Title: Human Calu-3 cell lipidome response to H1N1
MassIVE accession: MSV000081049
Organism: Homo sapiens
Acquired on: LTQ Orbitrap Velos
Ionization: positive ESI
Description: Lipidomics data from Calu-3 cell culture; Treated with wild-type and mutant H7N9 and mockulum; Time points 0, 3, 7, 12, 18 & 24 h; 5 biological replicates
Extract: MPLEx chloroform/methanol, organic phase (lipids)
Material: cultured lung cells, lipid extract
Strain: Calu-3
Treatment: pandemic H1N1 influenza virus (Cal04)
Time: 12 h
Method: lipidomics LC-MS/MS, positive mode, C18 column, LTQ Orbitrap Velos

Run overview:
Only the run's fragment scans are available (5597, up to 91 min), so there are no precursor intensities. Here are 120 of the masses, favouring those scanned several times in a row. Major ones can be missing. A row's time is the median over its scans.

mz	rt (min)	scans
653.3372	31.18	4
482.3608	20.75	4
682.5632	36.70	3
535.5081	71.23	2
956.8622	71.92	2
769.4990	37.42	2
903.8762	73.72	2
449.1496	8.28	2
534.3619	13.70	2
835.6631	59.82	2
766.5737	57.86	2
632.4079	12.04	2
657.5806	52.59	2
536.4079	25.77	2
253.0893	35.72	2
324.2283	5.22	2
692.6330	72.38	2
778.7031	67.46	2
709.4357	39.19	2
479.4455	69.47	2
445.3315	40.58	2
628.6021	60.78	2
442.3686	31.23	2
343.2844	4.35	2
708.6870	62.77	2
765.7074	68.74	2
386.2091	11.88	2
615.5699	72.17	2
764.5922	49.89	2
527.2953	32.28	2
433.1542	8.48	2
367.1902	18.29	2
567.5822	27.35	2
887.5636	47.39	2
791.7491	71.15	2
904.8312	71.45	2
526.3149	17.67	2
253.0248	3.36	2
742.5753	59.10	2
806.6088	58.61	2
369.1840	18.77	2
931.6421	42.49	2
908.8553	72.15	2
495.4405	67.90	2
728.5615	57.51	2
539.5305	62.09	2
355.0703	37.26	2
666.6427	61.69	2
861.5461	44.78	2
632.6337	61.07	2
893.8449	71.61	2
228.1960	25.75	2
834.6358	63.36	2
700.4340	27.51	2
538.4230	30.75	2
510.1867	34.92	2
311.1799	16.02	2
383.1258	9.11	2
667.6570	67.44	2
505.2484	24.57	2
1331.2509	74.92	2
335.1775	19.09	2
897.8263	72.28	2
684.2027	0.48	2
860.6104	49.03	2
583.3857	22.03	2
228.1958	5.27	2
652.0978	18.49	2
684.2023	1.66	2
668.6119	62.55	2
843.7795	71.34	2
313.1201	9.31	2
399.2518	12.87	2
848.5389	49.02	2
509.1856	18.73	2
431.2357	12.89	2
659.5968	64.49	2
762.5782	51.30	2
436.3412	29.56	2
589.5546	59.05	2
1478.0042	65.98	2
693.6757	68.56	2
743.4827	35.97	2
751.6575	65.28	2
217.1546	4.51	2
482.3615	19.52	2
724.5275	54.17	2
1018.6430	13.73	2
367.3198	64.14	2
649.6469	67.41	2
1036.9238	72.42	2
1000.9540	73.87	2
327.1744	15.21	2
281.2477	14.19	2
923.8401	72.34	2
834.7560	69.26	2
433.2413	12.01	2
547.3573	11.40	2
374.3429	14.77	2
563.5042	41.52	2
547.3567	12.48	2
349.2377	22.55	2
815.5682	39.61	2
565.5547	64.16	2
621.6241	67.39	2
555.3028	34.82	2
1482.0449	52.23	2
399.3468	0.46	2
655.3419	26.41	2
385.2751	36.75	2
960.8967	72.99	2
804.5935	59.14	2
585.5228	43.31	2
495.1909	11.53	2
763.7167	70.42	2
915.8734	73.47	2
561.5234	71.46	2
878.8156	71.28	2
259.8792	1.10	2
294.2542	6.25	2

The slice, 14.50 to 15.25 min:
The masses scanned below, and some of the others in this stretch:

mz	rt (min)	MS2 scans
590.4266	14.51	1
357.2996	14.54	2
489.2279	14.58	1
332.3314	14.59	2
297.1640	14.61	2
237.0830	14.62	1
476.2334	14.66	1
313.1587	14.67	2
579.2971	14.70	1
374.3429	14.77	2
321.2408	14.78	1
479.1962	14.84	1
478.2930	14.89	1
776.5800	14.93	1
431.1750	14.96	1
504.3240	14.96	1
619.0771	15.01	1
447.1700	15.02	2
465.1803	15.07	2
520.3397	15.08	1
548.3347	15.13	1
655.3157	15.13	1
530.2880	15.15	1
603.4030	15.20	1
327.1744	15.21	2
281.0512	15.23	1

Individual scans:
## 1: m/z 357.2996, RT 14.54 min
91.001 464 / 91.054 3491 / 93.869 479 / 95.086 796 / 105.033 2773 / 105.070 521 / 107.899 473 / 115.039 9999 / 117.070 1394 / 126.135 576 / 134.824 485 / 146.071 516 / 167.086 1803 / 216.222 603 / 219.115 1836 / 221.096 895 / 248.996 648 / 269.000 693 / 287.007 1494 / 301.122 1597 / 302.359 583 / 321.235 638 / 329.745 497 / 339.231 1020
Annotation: Ion C21H41O4+, likely [M+H]+ of C21H40O4; structure open. (p = 0.89). Class: Fatty Acyls. This scan alone may not settle the call.
Peak formulas, by exact mass: 91.054 C7H7+; 95.086 C7H11+; 105.033 C7H5O+; 105.070 C8H9+; 115.039 C5H7O3+; 117.070 C9H9+

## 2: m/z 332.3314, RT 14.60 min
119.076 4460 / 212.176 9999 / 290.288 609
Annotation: Tentative composition C23H42N+.

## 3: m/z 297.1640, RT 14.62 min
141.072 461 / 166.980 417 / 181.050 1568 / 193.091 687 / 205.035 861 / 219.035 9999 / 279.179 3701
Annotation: The ion is C23H21+. This scan alone may not settle the call. Some main peaks are unassigned, so the spectrum may be mixed.

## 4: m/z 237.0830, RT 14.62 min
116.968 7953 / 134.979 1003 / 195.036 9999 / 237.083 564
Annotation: Reads as inorganic or metal-containing ion. (p = 0.93)

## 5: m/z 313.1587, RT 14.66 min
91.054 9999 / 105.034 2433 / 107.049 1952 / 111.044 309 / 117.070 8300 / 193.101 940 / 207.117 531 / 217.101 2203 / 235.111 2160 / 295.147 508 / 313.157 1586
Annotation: Ion C23H21O+, likely [M+H]+ of C23H20O; structure open. (p = 0.80).
Peak formulas, by exact mass: 91.054 C7H7+; 105.034 C7H5O+; 107.049 C7H7O+; 117.070 C9H9+; 193.101 C15H13+; 207.117 C16H15+; 217.101 C17H13+ (loss of C6H8O); 235.111 C17H15O+ (loss of C6H6); 295.147 C23H19+ (loss of H2O); 313.157 precursor
Possible structures for C23H20O [M+H]+ (probability): 1,2,5-triphenylpent-4-en-1-one, O=C(c1ccccc1)C(CC=Cc1ccccc1)c1ccccc1 0.06; 1,3,5-triphenylpent-3-en-2-one, O=C(Cc1ccccc1)C(=CCc1ccccc1)c1ccccc1 0.04; something else 0.90

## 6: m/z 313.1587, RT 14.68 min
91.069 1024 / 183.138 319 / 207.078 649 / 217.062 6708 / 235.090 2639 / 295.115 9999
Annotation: The ion is C23H21O+. This scan alone may not settle the call. Some main peaks are unassigned, so the spectrum may be mixed.

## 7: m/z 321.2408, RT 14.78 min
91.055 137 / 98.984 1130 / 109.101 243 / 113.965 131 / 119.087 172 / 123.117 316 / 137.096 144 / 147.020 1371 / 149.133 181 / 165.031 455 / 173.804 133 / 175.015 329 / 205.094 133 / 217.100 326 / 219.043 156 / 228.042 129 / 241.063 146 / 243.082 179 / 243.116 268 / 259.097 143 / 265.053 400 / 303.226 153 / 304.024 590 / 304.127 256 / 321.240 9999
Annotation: Tentative composition C18H34NaO3+. The call may need more than this one scan.

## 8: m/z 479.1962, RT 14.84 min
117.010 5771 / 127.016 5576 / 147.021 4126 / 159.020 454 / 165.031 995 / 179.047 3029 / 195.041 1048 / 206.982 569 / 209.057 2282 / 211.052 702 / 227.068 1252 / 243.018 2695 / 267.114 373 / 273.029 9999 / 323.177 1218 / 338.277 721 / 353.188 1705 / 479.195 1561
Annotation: Ion C21H37O8P2+, likely [M+H]+ of C21H36O8P2; structure open. (p = 0.81).
Peak formulas, by exact mass: 127.016 C2H8O4P+; 147.021 C5H8O3P+; 159.020 C6H8O3P+; 165.031 C5H10O4P+; 179.047 C6H12O4P+; 195.041 C6H12O5P+; 206.982 C2H9O7P2+; 209.057 C7H14O5P+; 211.052 C10H12O3P+; 243.018 C6H13O6P2+; 273.029 C7H15O7P2+; 323.177 C18H28O3P+; 353.188 C19H30O4P+; 479.195 precursor
Possible structures for C21H36O8P2 [M+H]+ (probability): COP(=O)(OC)OCC1(CO)COP(Oc2ccc(C(C)(C)C)cc2C(C)(C)C)OC1 (in silico) 0.13; something else 0.87

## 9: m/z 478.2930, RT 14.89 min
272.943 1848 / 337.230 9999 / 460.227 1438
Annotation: Tentative composition C23H45NO7P+. This scan alone may not settle the call. (p = 0.75)

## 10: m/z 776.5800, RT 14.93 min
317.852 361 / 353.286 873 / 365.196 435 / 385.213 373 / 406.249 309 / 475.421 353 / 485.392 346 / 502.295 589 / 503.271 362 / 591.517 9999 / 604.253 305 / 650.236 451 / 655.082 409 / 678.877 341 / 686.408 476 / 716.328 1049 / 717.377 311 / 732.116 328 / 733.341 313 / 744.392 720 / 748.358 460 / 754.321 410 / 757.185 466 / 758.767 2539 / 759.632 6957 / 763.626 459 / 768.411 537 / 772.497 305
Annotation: Tentative composition C42H83NO9P+. This scan alone may not settle the call.

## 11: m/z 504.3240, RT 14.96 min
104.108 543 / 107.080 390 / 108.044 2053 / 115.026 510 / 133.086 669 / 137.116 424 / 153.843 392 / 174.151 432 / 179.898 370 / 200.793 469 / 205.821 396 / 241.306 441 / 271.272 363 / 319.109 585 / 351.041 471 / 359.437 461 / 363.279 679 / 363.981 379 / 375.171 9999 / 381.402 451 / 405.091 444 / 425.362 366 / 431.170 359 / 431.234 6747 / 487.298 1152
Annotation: Tentative composition C29H47NO4P+. (p = 0.80).
Peak formulas, by exact mass: 319.109 C17H20O4P+; 375.171 C21H28O4P+; 431.234 C25H36O4P+ (loss of C4H11N); 487.298 C29H44O4P+ (loss of NH3)

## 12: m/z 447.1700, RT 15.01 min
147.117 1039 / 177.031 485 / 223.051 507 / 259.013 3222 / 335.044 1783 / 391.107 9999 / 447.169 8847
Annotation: Ion C21H27N4O5S+, likely [M+H]+ of C21H26N4O5S; structure open. This scan alone may not settle the call. (p = 0.70).
Peak formulas, by exact mass: 147.117 C11H15+; 259.013 C7H7N4O5S+; 335.044 C13H11N4O5S+; 391.107 C17H19N4O5S+ (loss of C4H8); 447.169 precursor
Possible structures for C21H26N4O5S [M+H]+ (probability): Ersentilide, CS(=O)(=O)Nc1ccc(OCC(O)CNCCOc2ccc(-n3ccnc3)cc2)cc1 0.30; something else 0.70

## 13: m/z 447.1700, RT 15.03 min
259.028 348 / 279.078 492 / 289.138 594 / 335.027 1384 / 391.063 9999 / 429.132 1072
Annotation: Ion C21H27N4O5S+, likely [M+H]+ of C21H26N4O5S; structure open. Some main peaks are unassigned, so the spectrum may be mixed.

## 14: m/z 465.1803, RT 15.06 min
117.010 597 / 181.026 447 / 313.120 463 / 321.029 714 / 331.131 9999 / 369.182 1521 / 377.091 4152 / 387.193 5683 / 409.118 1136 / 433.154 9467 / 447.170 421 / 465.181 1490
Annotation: Tentative composition C21H29N4O6S+. This ion alone may not settle the call. (p = 0.67).
Peak formulas, by exact mass: 313.120 C14H21N2O4S+; 321.029 C12H9N4O5S+; 377.091 C16H17N4O5S+ (loss of C5H12O); 387.193 C21H27N2O5+ (loss of H2N2OS); 409.118 C17H21N4O6S+ (loss of C4H8); 433.154 C20H25N4O5S+ (loss of CH4O); 447.170 C21H27N4O5S+ (loss of H2O); 465.181 precursor

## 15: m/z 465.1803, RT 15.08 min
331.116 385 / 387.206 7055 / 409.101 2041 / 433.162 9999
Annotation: Tentative composition C21H29N4O6S+. This ion alone may not settle the call. Some main peaks are unassigned, so the spectrum may be mixed.

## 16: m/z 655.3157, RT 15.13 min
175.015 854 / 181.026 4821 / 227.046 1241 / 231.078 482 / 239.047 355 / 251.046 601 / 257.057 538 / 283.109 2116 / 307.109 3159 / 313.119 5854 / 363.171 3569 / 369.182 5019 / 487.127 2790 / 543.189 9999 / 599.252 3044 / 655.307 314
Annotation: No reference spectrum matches. Ranked ion formulas (unconfirmed): C40H44N2NaO5+ 0.24; C33H53O9P2+ 0.10. Neutral losses: C4H8 to 599.252.

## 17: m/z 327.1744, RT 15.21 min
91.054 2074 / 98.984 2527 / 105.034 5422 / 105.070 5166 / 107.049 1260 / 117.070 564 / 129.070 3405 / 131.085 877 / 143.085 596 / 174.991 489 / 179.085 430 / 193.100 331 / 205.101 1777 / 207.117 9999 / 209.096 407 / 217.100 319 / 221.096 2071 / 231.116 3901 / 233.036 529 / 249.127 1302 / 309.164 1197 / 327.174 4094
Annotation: Ion C24H23O+, likely [M+H]+ of C24H22O; structure open. (p = 0.84).
Peak formulas, by exact mass: 91.054 C7H7+; 105.034 C7H5O+; 105.070 C8H9+; 107.049 C7H7O+; 117.070 C9H9+; 129.070 C10H9+; 131.085 C10H11+; 143.085 C11H11+; 179.085 C14H11+; 205.101 C16H13+; 207.117 C16H15+; 209.096 C15H13O+; 221.096 C16H13O+; 231.116 C18H15+ (loss of C6H8O); 249.127 C18H17O+ (loss of C6H6); 309.164 C24H21+ (loss of H2O); 327.174 precursor

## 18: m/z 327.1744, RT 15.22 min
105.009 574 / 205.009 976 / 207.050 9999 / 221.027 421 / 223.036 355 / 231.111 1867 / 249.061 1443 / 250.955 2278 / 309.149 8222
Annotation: The ion is C24H23O+. This scan alone may not settle the call. Some main peaks are unassigned, so the spectrum may be mixed.

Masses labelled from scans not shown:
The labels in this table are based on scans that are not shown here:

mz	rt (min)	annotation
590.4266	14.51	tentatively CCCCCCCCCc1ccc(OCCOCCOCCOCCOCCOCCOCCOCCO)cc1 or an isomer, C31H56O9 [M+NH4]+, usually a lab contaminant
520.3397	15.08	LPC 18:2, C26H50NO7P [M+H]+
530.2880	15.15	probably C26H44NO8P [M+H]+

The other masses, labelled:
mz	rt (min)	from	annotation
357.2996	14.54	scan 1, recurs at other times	probably C21H40O4 [M+H]+ (perhaps background, or a peak's tail)
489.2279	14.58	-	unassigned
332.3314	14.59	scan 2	tentatively C23H42N+
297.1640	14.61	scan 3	probably C23H21+ (the spectrum may be mixed)
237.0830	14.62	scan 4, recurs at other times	probably an inorganic or metal-containing ion (perhaps background, or a peak's tail)
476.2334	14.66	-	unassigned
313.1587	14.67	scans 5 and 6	probably C23H20O [M+H]+
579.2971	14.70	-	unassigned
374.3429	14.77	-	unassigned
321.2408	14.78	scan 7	tentatively C18H34NaO3+
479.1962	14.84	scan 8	probably C21H36O8P2 [M+H]+
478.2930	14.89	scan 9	tentatively C23H45NO7P+
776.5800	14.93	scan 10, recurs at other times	tentatively C42H83NO9P+ (perhaps background, or a peak's tail)
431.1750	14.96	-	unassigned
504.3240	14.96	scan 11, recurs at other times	tentatively C29H47NO4P+ (perhaps background, or a peak's tail)
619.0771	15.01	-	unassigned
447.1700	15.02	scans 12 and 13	probably C21H26N4O5S [M+H]+
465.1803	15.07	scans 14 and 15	tentatively C21H29N4O6S+
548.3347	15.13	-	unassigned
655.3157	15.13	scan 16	unassigned
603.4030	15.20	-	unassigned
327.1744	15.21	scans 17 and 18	probably C24H22O [M+H]+
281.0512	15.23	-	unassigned